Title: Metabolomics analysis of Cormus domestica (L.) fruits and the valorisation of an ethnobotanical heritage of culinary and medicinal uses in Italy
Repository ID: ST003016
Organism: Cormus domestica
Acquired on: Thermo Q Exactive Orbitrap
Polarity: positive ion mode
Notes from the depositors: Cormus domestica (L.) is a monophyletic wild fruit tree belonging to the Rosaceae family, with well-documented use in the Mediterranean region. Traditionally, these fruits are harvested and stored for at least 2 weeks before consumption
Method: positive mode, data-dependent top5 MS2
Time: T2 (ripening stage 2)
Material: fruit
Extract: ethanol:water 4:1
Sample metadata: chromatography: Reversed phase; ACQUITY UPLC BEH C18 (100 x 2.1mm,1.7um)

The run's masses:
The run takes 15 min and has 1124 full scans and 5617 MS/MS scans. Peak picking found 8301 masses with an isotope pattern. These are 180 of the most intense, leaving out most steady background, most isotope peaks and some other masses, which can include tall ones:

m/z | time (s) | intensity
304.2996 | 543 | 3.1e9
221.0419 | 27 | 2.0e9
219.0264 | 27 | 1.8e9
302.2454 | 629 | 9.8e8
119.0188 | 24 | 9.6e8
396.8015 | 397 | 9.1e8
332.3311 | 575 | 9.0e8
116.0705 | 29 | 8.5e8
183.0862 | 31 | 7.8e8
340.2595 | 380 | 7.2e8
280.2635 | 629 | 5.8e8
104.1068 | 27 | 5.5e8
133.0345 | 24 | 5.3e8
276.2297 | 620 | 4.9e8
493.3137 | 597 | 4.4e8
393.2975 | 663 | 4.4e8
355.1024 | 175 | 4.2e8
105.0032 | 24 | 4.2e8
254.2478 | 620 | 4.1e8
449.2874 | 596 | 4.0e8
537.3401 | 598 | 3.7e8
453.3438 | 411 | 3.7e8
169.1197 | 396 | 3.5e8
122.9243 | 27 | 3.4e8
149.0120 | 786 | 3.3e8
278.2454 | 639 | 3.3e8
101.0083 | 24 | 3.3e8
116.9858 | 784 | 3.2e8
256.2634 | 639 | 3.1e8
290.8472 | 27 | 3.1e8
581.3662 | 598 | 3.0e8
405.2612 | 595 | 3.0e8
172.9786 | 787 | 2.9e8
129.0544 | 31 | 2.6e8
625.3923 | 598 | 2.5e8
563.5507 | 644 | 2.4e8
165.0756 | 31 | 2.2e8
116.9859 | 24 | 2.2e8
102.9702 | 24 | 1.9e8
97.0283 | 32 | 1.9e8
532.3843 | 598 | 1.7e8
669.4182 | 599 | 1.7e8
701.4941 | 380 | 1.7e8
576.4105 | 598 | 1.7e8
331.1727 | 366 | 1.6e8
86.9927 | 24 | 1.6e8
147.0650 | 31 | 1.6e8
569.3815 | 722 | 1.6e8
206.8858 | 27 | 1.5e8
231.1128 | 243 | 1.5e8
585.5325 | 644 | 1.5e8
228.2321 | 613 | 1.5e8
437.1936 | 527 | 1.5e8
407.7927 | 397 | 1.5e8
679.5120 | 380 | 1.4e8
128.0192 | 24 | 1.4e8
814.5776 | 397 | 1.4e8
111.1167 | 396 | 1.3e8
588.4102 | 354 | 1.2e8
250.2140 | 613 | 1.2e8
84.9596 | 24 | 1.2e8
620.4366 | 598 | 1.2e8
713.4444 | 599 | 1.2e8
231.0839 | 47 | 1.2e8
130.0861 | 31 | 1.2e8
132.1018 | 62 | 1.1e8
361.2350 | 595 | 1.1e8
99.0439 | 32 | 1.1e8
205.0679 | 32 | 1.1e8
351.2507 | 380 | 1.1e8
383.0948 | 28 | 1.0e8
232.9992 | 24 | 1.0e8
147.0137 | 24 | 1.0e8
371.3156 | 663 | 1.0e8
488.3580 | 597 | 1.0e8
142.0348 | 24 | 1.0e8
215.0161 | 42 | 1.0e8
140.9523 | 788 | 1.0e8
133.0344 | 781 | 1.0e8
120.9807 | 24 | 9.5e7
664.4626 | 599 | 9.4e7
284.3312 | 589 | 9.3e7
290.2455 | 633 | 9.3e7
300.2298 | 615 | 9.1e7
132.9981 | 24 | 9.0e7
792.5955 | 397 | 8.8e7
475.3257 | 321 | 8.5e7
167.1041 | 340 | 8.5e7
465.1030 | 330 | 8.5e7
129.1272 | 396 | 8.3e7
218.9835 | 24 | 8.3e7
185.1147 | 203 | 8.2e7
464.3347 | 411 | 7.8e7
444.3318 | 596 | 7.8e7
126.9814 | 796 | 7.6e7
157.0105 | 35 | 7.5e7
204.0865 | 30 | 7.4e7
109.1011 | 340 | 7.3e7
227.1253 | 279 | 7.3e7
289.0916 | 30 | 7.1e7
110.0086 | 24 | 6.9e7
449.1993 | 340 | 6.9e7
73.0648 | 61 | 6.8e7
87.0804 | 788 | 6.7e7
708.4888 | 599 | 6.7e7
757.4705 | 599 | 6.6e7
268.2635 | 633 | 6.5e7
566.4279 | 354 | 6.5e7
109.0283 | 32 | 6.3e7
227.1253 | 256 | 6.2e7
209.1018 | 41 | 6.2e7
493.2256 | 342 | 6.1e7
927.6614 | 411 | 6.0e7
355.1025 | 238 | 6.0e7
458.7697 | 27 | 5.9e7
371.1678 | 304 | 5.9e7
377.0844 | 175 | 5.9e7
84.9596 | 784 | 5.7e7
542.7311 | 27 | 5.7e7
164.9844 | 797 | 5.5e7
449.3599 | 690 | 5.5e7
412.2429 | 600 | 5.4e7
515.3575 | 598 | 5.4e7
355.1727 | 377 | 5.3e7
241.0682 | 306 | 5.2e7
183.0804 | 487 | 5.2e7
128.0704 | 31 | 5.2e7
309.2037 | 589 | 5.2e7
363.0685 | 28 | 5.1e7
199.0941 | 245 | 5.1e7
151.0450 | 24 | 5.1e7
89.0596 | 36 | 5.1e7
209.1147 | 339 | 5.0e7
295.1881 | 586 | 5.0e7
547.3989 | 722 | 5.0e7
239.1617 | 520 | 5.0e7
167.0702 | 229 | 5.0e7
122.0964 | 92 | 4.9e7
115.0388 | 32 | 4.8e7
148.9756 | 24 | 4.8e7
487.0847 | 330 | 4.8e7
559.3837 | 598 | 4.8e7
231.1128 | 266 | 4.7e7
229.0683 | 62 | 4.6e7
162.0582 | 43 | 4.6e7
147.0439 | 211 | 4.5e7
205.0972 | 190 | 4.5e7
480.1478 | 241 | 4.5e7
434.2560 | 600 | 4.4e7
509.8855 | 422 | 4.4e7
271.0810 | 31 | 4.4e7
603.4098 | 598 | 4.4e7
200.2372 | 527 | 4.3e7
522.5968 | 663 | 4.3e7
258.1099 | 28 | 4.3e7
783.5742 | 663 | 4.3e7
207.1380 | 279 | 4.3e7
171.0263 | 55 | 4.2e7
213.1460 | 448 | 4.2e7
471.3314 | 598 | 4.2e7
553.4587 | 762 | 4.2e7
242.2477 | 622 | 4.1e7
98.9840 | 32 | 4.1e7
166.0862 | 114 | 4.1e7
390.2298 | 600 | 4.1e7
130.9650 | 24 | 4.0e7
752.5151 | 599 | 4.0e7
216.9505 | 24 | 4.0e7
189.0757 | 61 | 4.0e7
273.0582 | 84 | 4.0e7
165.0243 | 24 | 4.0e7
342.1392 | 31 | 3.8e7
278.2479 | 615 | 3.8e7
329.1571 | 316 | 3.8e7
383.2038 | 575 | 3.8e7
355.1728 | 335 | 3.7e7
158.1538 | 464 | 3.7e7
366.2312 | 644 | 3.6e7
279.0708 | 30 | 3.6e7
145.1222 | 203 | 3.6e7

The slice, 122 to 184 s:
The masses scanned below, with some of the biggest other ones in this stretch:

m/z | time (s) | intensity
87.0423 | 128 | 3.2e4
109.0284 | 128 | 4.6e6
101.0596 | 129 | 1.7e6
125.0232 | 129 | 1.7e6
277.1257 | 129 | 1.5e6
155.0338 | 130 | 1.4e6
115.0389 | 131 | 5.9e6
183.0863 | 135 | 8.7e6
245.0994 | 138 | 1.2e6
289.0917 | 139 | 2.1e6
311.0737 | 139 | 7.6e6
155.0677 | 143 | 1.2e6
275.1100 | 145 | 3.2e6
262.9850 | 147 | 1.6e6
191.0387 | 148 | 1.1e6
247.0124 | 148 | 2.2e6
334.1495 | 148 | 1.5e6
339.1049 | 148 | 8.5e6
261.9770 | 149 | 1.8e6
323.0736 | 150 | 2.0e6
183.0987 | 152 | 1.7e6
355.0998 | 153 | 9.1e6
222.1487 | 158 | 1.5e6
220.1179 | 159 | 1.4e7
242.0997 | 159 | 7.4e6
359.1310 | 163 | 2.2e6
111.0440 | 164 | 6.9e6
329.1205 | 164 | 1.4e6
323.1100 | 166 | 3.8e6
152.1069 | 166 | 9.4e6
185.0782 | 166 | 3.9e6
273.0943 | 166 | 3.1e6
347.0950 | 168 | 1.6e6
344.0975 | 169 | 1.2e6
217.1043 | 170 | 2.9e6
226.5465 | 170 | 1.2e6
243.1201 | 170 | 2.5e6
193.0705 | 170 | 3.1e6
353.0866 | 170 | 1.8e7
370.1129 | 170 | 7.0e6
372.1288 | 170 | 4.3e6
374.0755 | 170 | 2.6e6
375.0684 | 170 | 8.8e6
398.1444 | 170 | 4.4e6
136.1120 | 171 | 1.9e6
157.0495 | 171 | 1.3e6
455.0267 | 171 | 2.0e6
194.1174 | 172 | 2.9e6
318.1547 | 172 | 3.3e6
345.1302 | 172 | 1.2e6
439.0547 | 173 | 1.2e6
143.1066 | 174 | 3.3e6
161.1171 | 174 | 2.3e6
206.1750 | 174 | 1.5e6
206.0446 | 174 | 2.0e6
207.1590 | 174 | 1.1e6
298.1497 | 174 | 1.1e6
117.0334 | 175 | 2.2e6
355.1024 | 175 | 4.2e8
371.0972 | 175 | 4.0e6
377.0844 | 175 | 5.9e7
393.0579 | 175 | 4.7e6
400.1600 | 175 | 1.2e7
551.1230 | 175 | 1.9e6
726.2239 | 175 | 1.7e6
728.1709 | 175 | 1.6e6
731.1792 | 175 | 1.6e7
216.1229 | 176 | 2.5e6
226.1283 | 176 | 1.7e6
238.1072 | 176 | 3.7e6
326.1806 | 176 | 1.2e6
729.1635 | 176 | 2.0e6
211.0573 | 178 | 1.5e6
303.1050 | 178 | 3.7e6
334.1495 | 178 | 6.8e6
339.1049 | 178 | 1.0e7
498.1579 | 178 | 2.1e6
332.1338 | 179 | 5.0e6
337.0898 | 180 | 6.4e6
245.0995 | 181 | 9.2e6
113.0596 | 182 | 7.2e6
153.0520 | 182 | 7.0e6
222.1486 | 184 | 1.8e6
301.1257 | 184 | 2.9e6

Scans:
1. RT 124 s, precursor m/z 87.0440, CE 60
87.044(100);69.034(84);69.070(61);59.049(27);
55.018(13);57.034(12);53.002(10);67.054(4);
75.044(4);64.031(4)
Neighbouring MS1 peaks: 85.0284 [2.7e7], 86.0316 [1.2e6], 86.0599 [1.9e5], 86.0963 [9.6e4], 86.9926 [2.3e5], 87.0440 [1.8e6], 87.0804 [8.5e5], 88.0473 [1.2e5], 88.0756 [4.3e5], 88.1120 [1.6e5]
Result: Ion C4H7O2+, likely [M+H]+ of C4H6O2; structure open.
Annotated peaks:
53.002 C3HO+
55.018 C3H3O+ loss of CH4O
57.034 C3H5O+ loss of CH2O
59.049 C3H7O+ loss of CO
69.034 C4H5O+ loss of H2O
87.044 precursor
Possible structures for C4H6O2 [M+H]+ (probability):
1,4-Butynediol, OCC#CCO 0.05
O=C1CCOC1 0.03
CC(=O)C(C)=O 0.03
something else 0.89

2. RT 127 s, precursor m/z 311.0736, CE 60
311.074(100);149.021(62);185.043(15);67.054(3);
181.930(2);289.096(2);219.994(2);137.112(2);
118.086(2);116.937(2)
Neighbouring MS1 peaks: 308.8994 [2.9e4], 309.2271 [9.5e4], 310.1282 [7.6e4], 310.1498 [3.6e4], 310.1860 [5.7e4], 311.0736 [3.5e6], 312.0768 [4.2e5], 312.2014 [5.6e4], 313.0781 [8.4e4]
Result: Ion formula C12H16NaO8+; adduct and structure open.
Annotated peaks:
67.054 C5H7+
149.021 C6H6NaO3+
185.043 C6H10NaO5+
311.074 precursor
Possible structures for C12H16O8 [M+Na]+ (probability):
Glucosylisomaltol, CC(=O)c1occc1OC1OC(CO)C(O)C(O)C1O 0.07
Cc1occc(=O)c1OC1OC(CO)C(O)C(O)C1O 0.07
something else 0.86

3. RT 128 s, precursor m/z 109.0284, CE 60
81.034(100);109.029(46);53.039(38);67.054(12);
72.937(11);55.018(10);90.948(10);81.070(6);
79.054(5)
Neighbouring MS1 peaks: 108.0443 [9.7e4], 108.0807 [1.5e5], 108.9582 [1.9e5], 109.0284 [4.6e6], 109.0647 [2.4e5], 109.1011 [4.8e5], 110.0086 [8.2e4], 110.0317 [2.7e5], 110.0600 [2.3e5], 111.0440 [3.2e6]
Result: Ion formula C6H5O2+; adduct and structure open.
Annotated peaks:
53.039 C4H5+ loss of C2O2
55.018 C3H3O+ loss of C3H2O
81.034 C5H5O+ loss of CO
109.029 precursor
Possible structures (probability):
1,4-benzoquinone, O=C1C=CC(=O)C=C1 as [M+H]+ 0.27
5-Hydroxymethyl-2-furancarboxaldehyde, O=Cc1ccc(CO)o1 as [M+H-H2O]+ 0.10
1,2-Benzoquinone, O=C1C=CC=CC1=O as [M+H]+ 0.06
something else 0.57

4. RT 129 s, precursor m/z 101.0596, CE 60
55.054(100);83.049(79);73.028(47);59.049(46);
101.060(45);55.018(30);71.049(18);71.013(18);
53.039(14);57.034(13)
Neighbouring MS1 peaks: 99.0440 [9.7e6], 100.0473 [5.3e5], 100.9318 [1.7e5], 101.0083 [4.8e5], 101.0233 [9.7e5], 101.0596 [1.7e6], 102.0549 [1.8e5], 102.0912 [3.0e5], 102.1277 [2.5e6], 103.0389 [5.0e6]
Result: Ion C5H9O2+, likely [M+H]+ of C5H8O2; structure open. Class: Lactones.
Annotated peaks:
53.039 C4H5+ loss of CH4O2
55.018 C3H3O+ loss of C2H6O
55.054 C4H7+ loss of CH2O2
57.034 C3H5O+ loss of C2H4O
59.049 C3H7O+ loss of C2H2O
71.013 C3H3O2+ loss of C2H6
71.049 C4H7O+ loss of CH2O
73.028 C3H5O2+ loss of C2H4
83.049 C5H7O+ loss of H2O
101.060 precursor
Possible structures for C5H8O2 [M+H]+ (probability):
5-valerolactone, O=C1CCCCO1 0.41
pent-2-enoic acid, CCC=CC(=O)O 0.09
4-ethyloxetan-2-one, CCC1CC(=O)O1 0.05
something else 0.45

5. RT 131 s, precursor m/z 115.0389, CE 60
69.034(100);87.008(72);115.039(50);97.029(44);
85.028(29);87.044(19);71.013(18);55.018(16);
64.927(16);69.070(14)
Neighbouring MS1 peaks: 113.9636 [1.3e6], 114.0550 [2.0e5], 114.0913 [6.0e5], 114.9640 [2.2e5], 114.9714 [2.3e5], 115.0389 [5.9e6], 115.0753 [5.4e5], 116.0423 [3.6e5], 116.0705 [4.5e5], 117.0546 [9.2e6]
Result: Ion C5H7O3+, likely [M+H]+ of C5H6O3; structure open.
Annotated peaks:
55.018 C3H3O+ loss of C2H4O2
69.034 C4H5O+ loss of CH2O2
71.013 C3H3O2+ loss of C2H4O
85.028 C4H5O2+ loss of CH2O
87.008 C3H3O3+ loss of C2H4
87.044 C4H7O2+ loss of CO
97.029 C5H5O2+ loss of H2O
115.039 precursor
Possible structures for C5H6O3 [M+H]+ (probability):
CC1=C(O)C(=O)CO1 0.20
3,4-dihydrodioxepin-5-one, O=C1C=COOCC1 0.10
2H-pyran-4,5-diol, OC1=CCOC=C1O 0.05
2,7-dioxabicyclo[4.1.0]heptan-5-one, O=C1CCOC2OC12 0.05
something else 0.60

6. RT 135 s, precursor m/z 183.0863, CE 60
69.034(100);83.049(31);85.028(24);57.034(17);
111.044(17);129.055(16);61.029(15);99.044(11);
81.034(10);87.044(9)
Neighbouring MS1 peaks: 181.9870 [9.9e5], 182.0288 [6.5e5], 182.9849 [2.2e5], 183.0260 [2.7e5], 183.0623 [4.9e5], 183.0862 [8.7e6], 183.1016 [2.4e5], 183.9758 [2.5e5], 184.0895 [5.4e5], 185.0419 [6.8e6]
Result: C6H14O6, [M+H]+: Mannitol or an isomer (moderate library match). OCC(O)C(O)C(O)C(O)CO. (Organooxygen compounds).
Annotated peaks:
57.034 C3H5O+
61.029 C2H5O2+
69.034 C4H5O+
81.034 C5H5O+
83.049 C5H7O+
85.028 C4H5O2+
87.044 C4H7O2+
99.044 C5H7O2+
111.044 C6H7O2+
129.055 C6H9O3+ loss of 3 H2O

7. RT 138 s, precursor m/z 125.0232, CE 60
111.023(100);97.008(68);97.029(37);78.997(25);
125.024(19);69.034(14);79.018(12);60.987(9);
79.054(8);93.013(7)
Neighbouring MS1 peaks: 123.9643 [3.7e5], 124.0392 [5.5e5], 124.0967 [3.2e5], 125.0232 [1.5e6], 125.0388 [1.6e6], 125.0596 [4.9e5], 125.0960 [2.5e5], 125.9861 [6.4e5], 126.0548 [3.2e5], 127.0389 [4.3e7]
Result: Tentative composition C6H5O3+. Some main peaks are unassigned, so the spectrum may be mixed. The spectrum may be mixed.

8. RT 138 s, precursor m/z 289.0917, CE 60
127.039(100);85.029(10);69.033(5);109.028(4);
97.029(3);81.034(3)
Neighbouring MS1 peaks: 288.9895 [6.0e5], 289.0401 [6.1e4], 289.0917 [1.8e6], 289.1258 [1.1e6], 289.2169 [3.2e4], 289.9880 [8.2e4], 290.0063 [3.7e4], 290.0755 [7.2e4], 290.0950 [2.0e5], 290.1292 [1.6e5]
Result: Ion formula C12H17O8+; adduct and structure open.
Annotated peaks:
69.033 C4H5O+
85.029 C4H5O2+
127.039 C6H7O3+

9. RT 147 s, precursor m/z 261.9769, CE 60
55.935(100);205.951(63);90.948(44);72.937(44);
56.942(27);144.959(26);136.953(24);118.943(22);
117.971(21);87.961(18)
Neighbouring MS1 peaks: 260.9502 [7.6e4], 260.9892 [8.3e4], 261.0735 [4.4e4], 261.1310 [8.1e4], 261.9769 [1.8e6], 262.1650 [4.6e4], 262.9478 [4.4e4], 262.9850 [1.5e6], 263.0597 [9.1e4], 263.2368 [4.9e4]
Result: Likely inorganic or metal-containing ion.

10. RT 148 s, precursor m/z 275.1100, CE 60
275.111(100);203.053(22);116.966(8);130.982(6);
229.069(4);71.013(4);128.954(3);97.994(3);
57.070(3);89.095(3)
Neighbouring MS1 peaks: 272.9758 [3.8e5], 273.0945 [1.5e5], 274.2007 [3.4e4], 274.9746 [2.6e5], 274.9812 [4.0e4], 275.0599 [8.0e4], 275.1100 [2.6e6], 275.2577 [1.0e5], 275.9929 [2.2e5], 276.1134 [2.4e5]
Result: Tentative composition C10H20NaO7+.
Annotated peaks:
57.070 C4H9+
71.013 C3H3O2+
203.053 C6H12NaO6+ loss of C4H8O
229.069 C8H14NaO6+ loss of C2H6O
275.111 precursor
Possible structures for C10H20O7 [M+Na]+ (probability):
2-(1-ethoxyethoxy)-6-(hydroxymethyl)oxane-3,4,5-triol, CCOC(C)OC1OC(CO)C(O)C(O)C1O 0.19
something else 0.81

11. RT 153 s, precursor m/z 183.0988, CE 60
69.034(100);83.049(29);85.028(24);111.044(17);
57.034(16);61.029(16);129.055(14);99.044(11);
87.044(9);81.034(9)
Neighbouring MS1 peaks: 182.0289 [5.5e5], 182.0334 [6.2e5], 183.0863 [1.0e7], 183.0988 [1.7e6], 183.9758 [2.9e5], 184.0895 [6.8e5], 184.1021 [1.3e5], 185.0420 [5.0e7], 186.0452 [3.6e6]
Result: Tentative composition C6H11N6O+. This spectrum alone may not be enough to confirm it. The spectrum may be mixed.
Possible structures for C6H10N6O [M+H]+ (probability):
dacarbazine, CN(C)N=Nc1[nH]cnc1C(N)=O 0.15
something else 0.85

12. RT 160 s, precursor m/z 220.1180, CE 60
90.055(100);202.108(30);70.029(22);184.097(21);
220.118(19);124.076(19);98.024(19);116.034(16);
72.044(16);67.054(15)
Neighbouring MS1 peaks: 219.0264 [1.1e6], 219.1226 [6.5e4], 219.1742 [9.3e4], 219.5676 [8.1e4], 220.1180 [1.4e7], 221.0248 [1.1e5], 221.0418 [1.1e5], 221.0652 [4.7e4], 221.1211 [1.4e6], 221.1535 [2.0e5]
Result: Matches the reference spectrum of pantothenic acid. Formula C9H17NO5, ion [M+H]+, structure CC(C)(CO)C(O)C(=O)NCCC(=O)O.
Annotated peaks:
67.054 C5H7+
70.029 C3H4NO+
72.044 C3H6NO+
90.055 C3H8NO2+
98.024 C4H4NO2+
116.034 C4H6NO3+ from *C(=O)NCCC(=O)O
124.076 C7H10NO+
184.097 C9H14NO3+ loss of 2 H2O
202.108 C9H16NO4+ loss of H2O
220.118 precursor

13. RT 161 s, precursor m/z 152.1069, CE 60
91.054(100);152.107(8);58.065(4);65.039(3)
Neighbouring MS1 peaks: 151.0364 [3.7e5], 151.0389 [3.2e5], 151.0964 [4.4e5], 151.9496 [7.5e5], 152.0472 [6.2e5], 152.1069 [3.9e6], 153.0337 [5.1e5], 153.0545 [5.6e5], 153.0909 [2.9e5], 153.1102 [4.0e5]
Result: Ion formula C9H14NO+; adduct and structure open. Class: Benzene and substituted derivatives.
Annotated peaks:
91.054 C7H7+ loss of C2H7NO
152.107 precursor

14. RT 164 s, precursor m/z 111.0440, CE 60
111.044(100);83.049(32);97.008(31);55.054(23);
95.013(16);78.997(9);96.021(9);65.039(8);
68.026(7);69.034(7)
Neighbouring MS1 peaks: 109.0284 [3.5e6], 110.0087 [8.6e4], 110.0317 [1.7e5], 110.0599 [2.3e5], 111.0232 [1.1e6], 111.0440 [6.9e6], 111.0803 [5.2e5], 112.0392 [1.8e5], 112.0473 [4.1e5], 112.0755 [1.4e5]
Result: Ion formula C6H7O2+; adduct and structure open. Possibly formed in the source.
Annotated peaks:
55.054 C4H7+ loss of C2O2
65.039 C5H5+ loss of CH2O2
69.034 C4H5O+ loss of C2H2O
83.049 C5H7O+ loss of CO
95.013 C5H3O2+ loss of CH4
96.021 C5H4O2+•
111.044 precursor

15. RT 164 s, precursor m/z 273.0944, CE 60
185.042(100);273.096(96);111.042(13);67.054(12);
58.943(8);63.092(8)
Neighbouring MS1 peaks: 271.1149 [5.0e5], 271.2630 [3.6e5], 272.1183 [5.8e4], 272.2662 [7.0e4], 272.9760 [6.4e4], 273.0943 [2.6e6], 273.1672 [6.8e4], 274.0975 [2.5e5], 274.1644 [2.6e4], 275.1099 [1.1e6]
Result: Ion formula C10H18NaO7+; adduct and structure open.
Annotated peaks:
67.054 C5H7+
111.042 C4H8NaO2+
185.042 C6H10NaO5+ loss of C4H8O2
273.096 precursor
Possible structures for C10H18O7 [M+Na]+ (probability):
[(2S,3R,5S,6R)-2,3,4,5,6-pentahydroxycyclohexyl] butanoate, CCCC(=O)OC1C(O)C(O)C(O)C(O)C1O 0.06
CC(C)C(=O)OC1OC(CO)C(O)C(O)C1O (in silico) 0.05
something else 0.89

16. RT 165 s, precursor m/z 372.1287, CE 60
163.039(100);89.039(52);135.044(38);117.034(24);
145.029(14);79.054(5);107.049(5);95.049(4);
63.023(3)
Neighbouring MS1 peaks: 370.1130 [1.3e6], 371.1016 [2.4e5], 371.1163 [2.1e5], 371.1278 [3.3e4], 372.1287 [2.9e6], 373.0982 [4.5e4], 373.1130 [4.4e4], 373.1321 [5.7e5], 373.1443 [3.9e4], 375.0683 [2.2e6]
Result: Ion C16H22NO9+, likely [M+NH4]+ of C16H18O9; structure open.
Annotated peaks:
79.054 C6H7+
89.039 C7H5+
107.049 C7H7O+
117.034 C8H5O+
135.044 C8H7O2+
145.029 C9H5O2+
163.039 C9H7O3+
Possible structures for C16H18O9 [M+NH4]+ (probability):
Chlorogenic Acid, O=C(C=Cc1ccc(O)c(O)c1)OC1CC(O)(C(=O)O)CC(O)C1O 0.10
something else 0.90

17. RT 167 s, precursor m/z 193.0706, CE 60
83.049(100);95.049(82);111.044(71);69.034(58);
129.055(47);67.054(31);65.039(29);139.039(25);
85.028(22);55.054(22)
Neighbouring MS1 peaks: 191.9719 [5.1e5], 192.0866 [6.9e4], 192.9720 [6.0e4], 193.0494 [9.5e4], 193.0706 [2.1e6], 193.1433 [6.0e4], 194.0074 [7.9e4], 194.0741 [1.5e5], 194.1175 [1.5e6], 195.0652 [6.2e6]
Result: [M+H]+, C7H12O6, C1(O)CC(O)(C(=O)O)CC(O)C1O, Quinic acid [level 2].
Annotated peaks:
55.054 C4H7+
65.039 C5H5+
67.054 C5H7+
69.034 C4H5O+
83.049 C5H7O+
85.028 C4H5O2+
95.049 C6H7O+
111.044 C6H7O2+
129.055 C6H9O3+ loss of CH2O2 + H2O
139.039 C7H7O3+ loss of 3 H2O

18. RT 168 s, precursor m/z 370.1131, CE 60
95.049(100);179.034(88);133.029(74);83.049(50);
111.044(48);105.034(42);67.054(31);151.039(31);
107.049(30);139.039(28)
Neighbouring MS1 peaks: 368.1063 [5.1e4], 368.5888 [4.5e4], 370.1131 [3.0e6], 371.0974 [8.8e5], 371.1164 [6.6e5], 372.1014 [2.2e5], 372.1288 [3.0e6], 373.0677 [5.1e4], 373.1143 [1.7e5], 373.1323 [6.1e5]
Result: Ion formula C16H20NO9+; adduct and structure open.
Annotated peaks:
67.054 C5H7+
83.049 C5H7O+
95.049 C6H7O+
105.034 C7H5O+
107.049 C7H7O+
111.044 C6H7O2+
133.029 C8H5O2+
139.039 C7H7O3+
151.039 C8H7O3+
179.034 C9H7O4+

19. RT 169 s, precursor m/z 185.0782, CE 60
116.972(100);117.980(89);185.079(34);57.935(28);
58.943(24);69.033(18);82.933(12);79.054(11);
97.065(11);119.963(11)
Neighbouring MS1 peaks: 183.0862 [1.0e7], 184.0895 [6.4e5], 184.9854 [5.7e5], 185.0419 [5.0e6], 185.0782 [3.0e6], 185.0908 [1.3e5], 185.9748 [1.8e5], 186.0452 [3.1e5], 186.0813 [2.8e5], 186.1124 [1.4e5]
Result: Unassigned. The spectrum may be mixed.

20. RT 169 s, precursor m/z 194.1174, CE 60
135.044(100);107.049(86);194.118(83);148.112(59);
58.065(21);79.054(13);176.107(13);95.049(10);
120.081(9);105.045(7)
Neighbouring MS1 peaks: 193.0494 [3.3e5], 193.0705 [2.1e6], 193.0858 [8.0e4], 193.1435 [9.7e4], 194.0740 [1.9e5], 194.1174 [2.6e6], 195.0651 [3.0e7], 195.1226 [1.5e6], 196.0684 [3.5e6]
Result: C11H15NO2, [M+H]+: CCCNC(C(=O)O)c1ccccc1 or an isomer (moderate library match).
Annotated peaks:
58.065 C3H8N+
79.054 C6H7+
95.049 C6H7O+ loss of C5H9NO
107.049 C7H7O+ loss of C4H9NO
135.044 C8H7O2+ loss of C3H9N
148.112 C10H14N+ loss of CH2O2
194.118 precursor

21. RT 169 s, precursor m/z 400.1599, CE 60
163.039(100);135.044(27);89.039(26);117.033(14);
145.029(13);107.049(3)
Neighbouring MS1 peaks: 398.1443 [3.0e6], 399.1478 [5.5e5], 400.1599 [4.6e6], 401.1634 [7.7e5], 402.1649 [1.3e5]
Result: Ion C18H26NO9+, likely [M+NH4]+ of C18H22O9; structure open. Class: Cinnamic acids and derivatives.
Annotated peaks:
89.039 C7H5+
117.033 C8H5O+
135.044 C8H7O2+
145.029 C9H5O2+
163.039 C9H7O3+
Possible structures for C18H22O9 [M+NH4]+ (probability):
Ethyl chlorogenate, CCOC(=O)C1(O)CC(O)C(O)C(OC(=O)C=Cc2ccc(O)c(O)c2)C1 0.17
CC1(C)OCC(C(CC(O)C(=O)O)OC(=O)C=Cc2ccc(O)c(O)c2)O1 0.04
CCOC(=O)OC1(OC(=O)C=Cc2ccc(O)c(O)c2)CCC(O)(O)CC1 0.04
Ethyl 4-O-caffeoylquinate, CCOC(=O)C1(O)CC(O)C(OC(=O)C=Cc2ccc(O)c(O)c2)C(O)C1 0.03
something else 0.72

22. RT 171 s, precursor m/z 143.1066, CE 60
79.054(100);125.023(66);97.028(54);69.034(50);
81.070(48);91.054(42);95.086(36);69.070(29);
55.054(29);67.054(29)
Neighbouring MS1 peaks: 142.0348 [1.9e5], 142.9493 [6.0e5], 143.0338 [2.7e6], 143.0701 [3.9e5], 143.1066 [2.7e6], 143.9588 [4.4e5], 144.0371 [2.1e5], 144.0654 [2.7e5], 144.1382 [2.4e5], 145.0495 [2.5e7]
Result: Ion C8H15O2+, likely [M+H]+ of C8H14O2; structure open.
Annotated peaks:
55.054 C4H7+ loss of C4H8O2
67.054 C5H7+ loss of C3H8O2
69.034 C4H5O+ loss of C4H10O
69.070 C5H9+ loss of C3H6O2
79.054 C6H7+
81.070 C6H9+ loss of C2H6O2
91.054 C7H7+
95.086 C7H11+ loss of CH4O2

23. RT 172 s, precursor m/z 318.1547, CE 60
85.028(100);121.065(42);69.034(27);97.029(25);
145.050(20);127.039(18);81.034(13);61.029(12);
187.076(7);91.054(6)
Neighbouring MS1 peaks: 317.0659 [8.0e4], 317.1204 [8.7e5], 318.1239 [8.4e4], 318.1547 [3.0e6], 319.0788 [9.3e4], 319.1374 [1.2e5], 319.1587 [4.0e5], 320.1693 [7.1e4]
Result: Level 2: Salidroside | C14H20O7 | [M+NH4]+ | OCC1OC(OCCc2ccc(O)cc2)C(O)C(O)C1O The isomer 2-[4-(2-hydroxyethyl)phenoxy]-6-(hydroxymethyl)oxane-3,4,5-triol (OCCc1ccc(OC2OC(CO)C(O)C(O)C2O)cc1) fits about as well.
Annotated peaks:
61.029 C2H5O2+
69.034 C4H5O+
81.034 C5H5O+
85.028 C4H5O2+
97.029 C5H5O2+
121.065 C8H9O+
127.039 C6H7O3+
145.050 C6H9O4+
187.076 C12H11O2+

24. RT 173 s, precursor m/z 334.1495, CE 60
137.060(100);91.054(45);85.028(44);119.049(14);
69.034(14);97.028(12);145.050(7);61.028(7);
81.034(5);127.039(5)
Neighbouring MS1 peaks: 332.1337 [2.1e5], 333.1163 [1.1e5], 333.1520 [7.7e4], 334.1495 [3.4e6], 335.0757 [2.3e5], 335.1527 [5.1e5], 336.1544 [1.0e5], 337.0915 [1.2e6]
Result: Ion C14H24NO8+, likely [M+NH4]+ of C14H20O8; structure open. Class: Organooxygen compounds.
Annotated peaks:
61.028 C2H5O2+
69.034 C4H5O+
81.034 C5H5O+
85.028 C4H5O2+
91.054 C7H7+
97.028 C5H5O2+
119.049 C8H7O+
127.039 C6H7O3+
137.060 C8H9O2+
145.050 C6H9O4+
Possible structures for C14H20O8 [M+NH4]+ (probability):
2-Hydroxy-4-(2-hydroxyethyl)phenyl-beta-D-glucopyranoside, OCCc1ccc(OC2OC(CO)C(O)C(O)C2O)c(O)c1 0.20
Cimidahurinine, OCCc1ccc(O)c(OC2OC(CO)C(O)C(O)C2O)c1 0.09
something else 0.71

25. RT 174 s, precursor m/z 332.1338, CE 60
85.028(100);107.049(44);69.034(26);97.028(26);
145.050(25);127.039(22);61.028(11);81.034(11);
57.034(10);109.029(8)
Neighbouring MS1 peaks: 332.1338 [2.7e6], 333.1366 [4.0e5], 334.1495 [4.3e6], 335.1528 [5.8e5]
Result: Ion C14H22NO8+, likely [M+NH4]+ of C14H18O8; structure open.
Annotated peaks:
57.034 C3H5O+
61.028 C2H5O2+
69.034 C4H5O+
81.034 C5H5O+
85.028 C4H5O2+
97.028 C5H5O2+
107.049 C7H7O+
109.029 C6H5O2+
127.039 C6H7O3+
145.050 C6H9O4+
Possible structures for C14H18O8 [M+NH4]+ (probability):
O=C(O)Cc1ccc(OC2OC(CO)C(O)C(O)C2O)cc1 0.14
2-Hydroxyphenylacetic acid O-b-glucoside, O=C(O)Cc1ccccc1OC1OC(CO)C(O)C(O)C1O 0.03
something else 0.83

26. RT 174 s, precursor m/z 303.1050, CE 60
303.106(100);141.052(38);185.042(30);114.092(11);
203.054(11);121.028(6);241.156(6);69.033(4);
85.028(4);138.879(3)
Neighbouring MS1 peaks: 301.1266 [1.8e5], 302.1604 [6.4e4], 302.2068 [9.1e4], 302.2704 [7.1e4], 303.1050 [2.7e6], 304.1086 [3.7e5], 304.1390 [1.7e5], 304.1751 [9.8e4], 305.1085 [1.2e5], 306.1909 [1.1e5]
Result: Ion C11H20NaO8+, likely [M+Na]+ of C11H20O8; structure open.
Annotated peaks:
69.033 C4H5O+
85.028 C4H5O2+
121.028 C7H5O2+
141.052 C5H10NaO3+
185.042 C6H10NaO5+
203.054 C6H12NaO6+
303.106 precursor

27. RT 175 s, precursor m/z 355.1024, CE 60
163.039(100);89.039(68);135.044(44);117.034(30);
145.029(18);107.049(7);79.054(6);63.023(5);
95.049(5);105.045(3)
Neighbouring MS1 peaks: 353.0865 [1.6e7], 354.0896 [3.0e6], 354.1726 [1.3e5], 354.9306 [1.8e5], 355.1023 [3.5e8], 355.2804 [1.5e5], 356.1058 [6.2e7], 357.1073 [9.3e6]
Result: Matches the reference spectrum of Chlorogenic Acid. Formula C16H18O9, ion [M+H]+, structure C1(O)C(O)CC(O)(C(=O)O)CC1OC(=O)C=Cc1ccc(O)c(O)c1. The spectrum does not separate it from Cryptochlorogenic acid (O=C(C=Cc1ccc(O)c(O)c1)OC1C(O)CC(O)(C(=O)O)CC1O). (Organic oxygen compounds > Organooxygen compounds).
Annotated peaks:
63.023 C5H3+
79.054 C6H7+
89.039 C7H5+
95.049 C6H7O+
107.049 C7H7O+
117.034 C8H5O+
135.044 C8H7O2+
145.029 C9H5O2+
163.039 C9H7O3+

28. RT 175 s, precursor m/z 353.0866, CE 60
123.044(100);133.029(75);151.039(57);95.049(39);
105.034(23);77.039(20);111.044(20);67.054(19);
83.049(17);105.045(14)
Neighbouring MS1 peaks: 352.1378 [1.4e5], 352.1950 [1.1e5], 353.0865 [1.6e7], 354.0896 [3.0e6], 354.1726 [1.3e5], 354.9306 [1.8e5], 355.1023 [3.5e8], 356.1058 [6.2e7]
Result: Comes out with scan 18, and the two masses fit one molecule, C16H16O9, as [M+NH4]+ there and [M+H]+ here. [M+H]+ of C16H16O9; a weak lead is Chlorogenoquinone (Not validated), O=C(C=CC1=CC(=O)C(=O)C=C1)OC1CC(O)(C(=O)O)CC(O)C1O or something close to it.
Annotated peaks:
67.054 C5H7+
77.039 C6H5+
83.049 C5H7O+
95.049 C6H7O+
105.034 C7H5O+
111.044 C6H7O2+
123.044 C7H7O2+
133.029 C8H5O2+
151.039 C8H7O3+
Possible structures for C16H16O9 [M+H]+ (probability):
Chlorogenoquinone (Not validated), O=C(C=CC1=CC(=O)C(=O)C=C1)OC1CC(O)(C(=O)O)CC(O)C1O 0.30
something else 0.70

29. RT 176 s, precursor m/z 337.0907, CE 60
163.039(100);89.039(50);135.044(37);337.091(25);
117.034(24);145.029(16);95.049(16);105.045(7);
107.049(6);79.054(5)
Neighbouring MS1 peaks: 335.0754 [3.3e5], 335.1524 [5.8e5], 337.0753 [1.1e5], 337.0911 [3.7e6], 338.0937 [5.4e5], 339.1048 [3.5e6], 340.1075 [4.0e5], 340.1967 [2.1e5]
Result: Comes out with scan 25, and together they fit one molecule, C14H18O8, as [M+NH4]+ there and [M+Na]+ here. Without that clue: Ion C16H17O8+, likely [M+H]+ of C16H16O8; structure open. Class: Cinnamic acids and derivatives.
Annotated peaks:
79.054 C6H7+
89.039 C7H5+
95.049 C6H7O+
107.049 C7H7O+
117.034 C8H5O+
135.044 C8H7O2+
145.029 C9H5O2+
163.039 C9H7O3+
337.091 precursor
Possible structures for C16H16O8 [M+H]+ (probability):
Dactylifric acid, O=C(C=Cc1ccc(O)c(O)c1)OC1C=C(C(=O)O)CC(O)C1O 0.14
3-Caffeoylquinic acid lactone, O=C(C=Cc1ccc(O)c(O)c1)OC1CC2(O)CC(OC2=O)C1O 0.09
4-o-caffeoylshikimic acid, O=C(C=Cc1ccc(O)c(O)c1)OC1C(O)C=C(C(=O)O)CC1O 0.07
O=C(C=Cc1ccc(O)c(O)c1)OC12CC(O)C(O)C(C1)OC2=O 0.05
something else 0.65

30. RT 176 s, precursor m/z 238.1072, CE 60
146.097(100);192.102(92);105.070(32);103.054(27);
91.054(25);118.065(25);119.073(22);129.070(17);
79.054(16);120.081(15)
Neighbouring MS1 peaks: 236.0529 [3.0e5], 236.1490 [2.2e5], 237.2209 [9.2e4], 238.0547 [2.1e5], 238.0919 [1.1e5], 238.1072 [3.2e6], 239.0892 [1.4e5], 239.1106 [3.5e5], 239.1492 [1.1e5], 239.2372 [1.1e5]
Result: [M+H]+ of C12H15NO4; a weak lead is 1-carboxyethylphenylalanine, CC(NC(Cc1ccccc1)C(=O)O)C(=O)O or something close to it. Class: Carboxylic acids and derivatives.
Annotated peaks:
79.054 C6H7+
91.054 C7H7+
103.054 C8H7+
105.070 C8H9+
118.065 C8H8N+
119.073 C8H9N+•
120.081 C8H10N+
129.070 C10H9+
146.097 C10H12N+ loss of C2H4O4
192.102 C11H14NO2+ loss of CH2O2
Possible structures for C12H15NO4 [M+H]+ (probability):
1-carboxyethylphenylalanine, CC(NC(Cc1ccccc1)C(=O)O)C(=O)O 0.27
something else 0.73

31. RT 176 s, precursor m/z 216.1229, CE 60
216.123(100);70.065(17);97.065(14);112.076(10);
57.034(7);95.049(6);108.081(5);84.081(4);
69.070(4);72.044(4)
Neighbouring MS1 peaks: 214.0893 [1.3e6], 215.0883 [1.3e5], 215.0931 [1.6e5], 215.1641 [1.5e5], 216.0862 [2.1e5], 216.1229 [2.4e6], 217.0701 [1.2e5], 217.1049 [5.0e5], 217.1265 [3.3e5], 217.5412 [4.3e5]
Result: Ion C10H18NO4+, likely [M+H]+ of C10H17NO4; structure open.
Annotated peaks:
57.034 C3H5O+
69.070 C5H9+
70.065 C4H8N+
72.044 C3H6NO+
84.081 C5H10N+
95.049 C6H7O+
97.065 C6H9O+
108.081 C7H10N+
112.076 C6H10NO+
216.123 precursor

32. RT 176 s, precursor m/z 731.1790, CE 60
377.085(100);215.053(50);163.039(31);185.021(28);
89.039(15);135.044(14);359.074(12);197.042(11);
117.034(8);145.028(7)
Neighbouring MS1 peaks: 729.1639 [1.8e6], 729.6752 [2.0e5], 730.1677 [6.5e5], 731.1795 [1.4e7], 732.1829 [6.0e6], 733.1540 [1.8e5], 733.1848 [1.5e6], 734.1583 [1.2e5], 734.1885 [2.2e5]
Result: Elutes with scan 27, and together they fit one molecule, C16H18O9, as [M+H]+ there and [2M+Na]+ here. The ion is then C32H36NaO18+.
Annotated peaks:
89.039 C7H5+
117.034 C8H5O+
135.044 C8H7O2+
145.028 C9H5O2+
163.039 C9H7O3+
185.021 C9H6NaO3+
197.042 C7H10NaO5+
215.053 C7H12NaO6+
359.074 C16H16NaO8+
377.085 C16H18NaO9+

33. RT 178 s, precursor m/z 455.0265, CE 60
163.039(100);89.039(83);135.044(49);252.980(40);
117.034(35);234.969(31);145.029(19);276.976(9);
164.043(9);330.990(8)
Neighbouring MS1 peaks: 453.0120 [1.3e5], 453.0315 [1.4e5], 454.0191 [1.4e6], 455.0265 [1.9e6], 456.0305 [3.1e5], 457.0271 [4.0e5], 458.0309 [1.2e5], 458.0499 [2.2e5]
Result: Formula candidates: C12H16N4O11PS+, score 0.51. The first would be C12H15N4O11PS as [M+H]+. Under C12H16N4O11PS+: peaks explained: 330.990 C9H8N4O6PS+, 145.029 C9H5O2+, 135.044 C8H7O2+, 89.039 C7H5+.

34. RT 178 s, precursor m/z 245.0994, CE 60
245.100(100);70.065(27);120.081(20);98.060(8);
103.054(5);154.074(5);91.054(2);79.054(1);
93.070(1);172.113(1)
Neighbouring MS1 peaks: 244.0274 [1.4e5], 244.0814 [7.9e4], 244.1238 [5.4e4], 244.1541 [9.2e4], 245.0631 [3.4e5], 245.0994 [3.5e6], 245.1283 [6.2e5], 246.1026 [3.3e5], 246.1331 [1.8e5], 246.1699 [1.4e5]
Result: By mass alone: 120.081 C8H10N+, 103.054 C8H7+, 98.060 C5H8NO+, 93.070 C7H9+, 91.054 C7H7+, 79.054 C6H7+, 70.065 C4H8N+.

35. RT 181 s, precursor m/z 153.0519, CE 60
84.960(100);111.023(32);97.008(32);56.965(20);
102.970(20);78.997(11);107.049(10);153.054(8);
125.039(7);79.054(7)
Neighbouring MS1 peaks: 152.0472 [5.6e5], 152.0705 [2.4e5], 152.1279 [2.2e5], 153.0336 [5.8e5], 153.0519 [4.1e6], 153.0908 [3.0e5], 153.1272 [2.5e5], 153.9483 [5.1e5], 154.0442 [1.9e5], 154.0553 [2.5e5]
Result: Tentative composition C8H9O3+. Some main peaks are unassigned, so the spectrum may be mixed.

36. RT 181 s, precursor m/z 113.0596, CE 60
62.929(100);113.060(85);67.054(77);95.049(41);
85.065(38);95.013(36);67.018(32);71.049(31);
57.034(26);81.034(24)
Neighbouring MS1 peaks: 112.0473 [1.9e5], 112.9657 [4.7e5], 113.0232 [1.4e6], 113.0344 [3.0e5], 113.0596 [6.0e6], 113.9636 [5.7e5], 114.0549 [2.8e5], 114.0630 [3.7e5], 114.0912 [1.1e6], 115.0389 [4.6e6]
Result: Ion C6H9O2+, likely [M+H]+ of C6H8O2; structure open.
Annotated peaks:
57.034 C3H5O+ loss of C3H4O
67.018 C4H3O+ loss of C2H6O
67.054 C5H7+ loss of CH2O2
71.049 C4H7O+ loss of C2H2O
81.034 C5H5O+ loss of CH4O
85.065 C5H9O+ loss of CO
95.049 C6H7O+ loss of H2O
113.060 precursor

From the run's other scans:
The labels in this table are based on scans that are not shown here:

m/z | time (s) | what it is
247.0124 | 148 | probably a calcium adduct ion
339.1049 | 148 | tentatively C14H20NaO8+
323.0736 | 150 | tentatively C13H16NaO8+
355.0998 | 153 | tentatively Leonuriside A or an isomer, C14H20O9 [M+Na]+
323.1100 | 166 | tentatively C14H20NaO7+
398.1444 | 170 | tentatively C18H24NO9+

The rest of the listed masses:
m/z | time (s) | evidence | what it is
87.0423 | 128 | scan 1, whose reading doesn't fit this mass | not assigned
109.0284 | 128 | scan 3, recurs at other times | C6H5O2+ (perhaps background, or a peak's tail)
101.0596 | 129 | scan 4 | probably C5H8O2 [M+H]+
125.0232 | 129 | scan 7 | tentatively C6H5O3+ (the spectrum may be mixed)
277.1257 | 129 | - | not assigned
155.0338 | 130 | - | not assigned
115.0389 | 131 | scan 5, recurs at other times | probably C5H6O3 [M+H]+ (perhaps background, or a peak's tail)
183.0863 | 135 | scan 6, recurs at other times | tentatively Mannitol or an isomer, C6H14O6 [M+H]+ (perhaps background, or a peak's tail)
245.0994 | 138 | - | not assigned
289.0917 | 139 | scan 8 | C12H17O8+
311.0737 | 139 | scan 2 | C12H16NaO8+
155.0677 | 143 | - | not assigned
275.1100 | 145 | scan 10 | tentatively C10H20NaO7+
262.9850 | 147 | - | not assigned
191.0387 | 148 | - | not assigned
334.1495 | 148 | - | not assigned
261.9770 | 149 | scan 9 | probably an inorganic or metal-containing ion
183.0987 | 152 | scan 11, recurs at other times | tentatively C6H11N6O+ (the spectrum may be mixed) (perhaps background, or a peak's tail)
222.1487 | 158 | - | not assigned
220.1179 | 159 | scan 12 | putatively pantothenic acid, C9H17NO5 [M+H]+
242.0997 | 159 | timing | probably [M+Na]+ of the molecule that gives 220.1179 (putatively pantothenic acid)
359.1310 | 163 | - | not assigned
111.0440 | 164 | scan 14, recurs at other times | C6H7O2+ (perhaps background, or a peak's tail)
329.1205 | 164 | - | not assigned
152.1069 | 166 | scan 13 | C9H14NO+
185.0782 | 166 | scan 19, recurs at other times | not assigned (perhaps background, or a peak's tail)
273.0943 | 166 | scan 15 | C10H18NaO7+
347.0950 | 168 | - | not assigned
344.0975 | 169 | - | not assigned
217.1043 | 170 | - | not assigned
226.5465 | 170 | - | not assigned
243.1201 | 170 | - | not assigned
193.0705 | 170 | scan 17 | putatively Quinic acid, C7H12O6 [M+H]+
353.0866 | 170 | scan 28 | tentatively Chlorogenoquinone (Not validated) or an isomer, C16H16O9 [M+H]+
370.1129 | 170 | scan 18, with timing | probably [M+NH4]+ of the molecule that gives 353.0866 (tentatively Chlorogenoquinone (Not validated) or an isomer)
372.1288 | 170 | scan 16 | probably C16H18O9 [M+NH4]+
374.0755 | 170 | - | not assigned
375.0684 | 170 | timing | probably [M+Na]+ of the molecule that gives 353.0866 (tentatively Chlorogenoquinone (Not validated) or an isomer)
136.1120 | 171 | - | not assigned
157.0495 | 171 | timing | probably [M+H-2H2O]+ of the molecule that gives 193.0705 (putatively Quinic acid)
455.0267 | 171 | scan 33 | not assigned
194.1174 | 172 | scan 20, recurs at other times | tentatively CCCNC(C(=O)O)c1ccccc1 or an isomer, C11H15NO2 [M+H]+ (perhaps background, or a peak's tail)
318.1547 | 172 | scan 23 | putatively Salidroside or an isomer, C14H20O7 [M+NH4]+
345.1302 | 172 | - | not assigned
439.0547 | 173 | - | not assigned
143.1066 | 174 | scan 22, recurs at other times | probably C8H14O2 [M+H]+ (perhaps background, or a peak's tail)
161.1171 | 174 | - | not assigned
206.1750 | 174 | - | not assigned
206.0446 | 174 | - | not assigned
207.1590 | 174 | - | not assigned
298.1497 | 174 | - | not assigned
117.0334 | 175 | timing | probably an in-source fragment of the molecule that gives 355.1024 (putatively Chlorogenic Acid or an isomer)
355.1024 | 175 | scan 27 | putatively Chlorogenic Acid or an isomer, C16H18O9 [M+H]+
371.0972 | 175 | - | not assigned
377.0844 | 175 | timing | probably [M+Na]+ of the molecule that gives 355.1024 (putatively Chlorogenic Acid or an isomer)
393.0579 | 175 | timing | probably [M+K]+ of the molecule that gives 355.1024 (putatively Chlorogenic Acid or an isomer)
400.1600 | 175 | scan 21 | probably C18H22O9 [M+NH4]+
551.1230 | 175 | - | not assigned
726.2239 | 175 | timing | probably [2M+NH4]+ of the molecule that gives 355.1024 (putatively Chlorogenic Acid or an isomer)
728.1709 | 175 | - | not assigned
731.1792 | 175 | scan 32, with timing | probably [2M+Na]+ of the molecule that gives 355.1024 (putatively Chlorogenic Acid or an isomer)
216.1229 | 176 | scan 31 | probably C10H17NO4 [M+H]+
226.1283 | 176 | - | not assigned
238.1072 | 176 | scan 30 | tentatively 1-carboxyethylphenylalanine or an isomer, C12H15NO4 [M+H]+
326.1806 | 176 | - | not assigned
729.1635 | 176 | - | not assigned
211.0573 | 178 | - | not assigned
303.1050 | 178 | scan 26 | probably C11H20O8 [M+Na]+
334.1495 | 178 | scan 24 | probably C14H20O8 [M+NH4]+
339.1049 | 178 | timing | probably [M+Na]+ of the molecule that gives 334.1495 (C14H20O8)
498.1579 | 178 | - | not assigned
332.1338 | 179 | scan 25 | probably C14H18O8 [M+NH4]+
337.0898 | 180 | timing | probably [M+Na]+ of the molecule that gives 332.1338 (C14H18O8)
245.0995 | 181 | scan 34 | not assigned
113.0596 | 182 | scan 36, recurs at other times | probably C6H8O2 [M+H]+ (perhaps background, or a peak's tail)
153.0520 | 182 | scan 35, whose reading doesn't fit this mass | not assigned
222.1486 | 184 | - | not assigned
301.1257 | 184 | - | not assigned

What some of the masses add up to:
- At 159 s, 2 masses probably come from one molecule, putatively pantothenic acid (C9H17NO5): 220.1179 [M+H]+ and 242.0997 [M+Na]+.
- At 170 s, 2 masses probably come from one molecule, putatively Quinic acid (C7H12O6): 193.0705 [M+H]+ and 157.0495 [M+H-2H2O]+.
- At 170 s, 3 masses probably come from one molecule, tentatively Chlorogenoquinone (Not validated) or an isomer (C16H16O9): 353.0866 [M+H]+, 375.0684 [M+Na]+ and 370.1129 [M+NH4]+.
- At 175 s, 6 masses probably come from one molecule, putatively Chlorogenic Acid or an isomer (C16H18O9): 355.1024 [M+H]+, 377.0844 [M+Na]+, 393.0579 [M+K]+, 731.1792 [2M+Na]+, 726.2239 [2M+NH4]+ and 117.0334 fragment.
- At 178 s, 2 masses probably come from one molecule, C14H20O8: 334.1495 [M+NH4]+ and 339.1049 [M+Na]+.
- At 179 s, 2 masses probably come from one molecule, C14H18O8: 332.1338 [M+NH4]+ and 337.0898 [M+Na]+.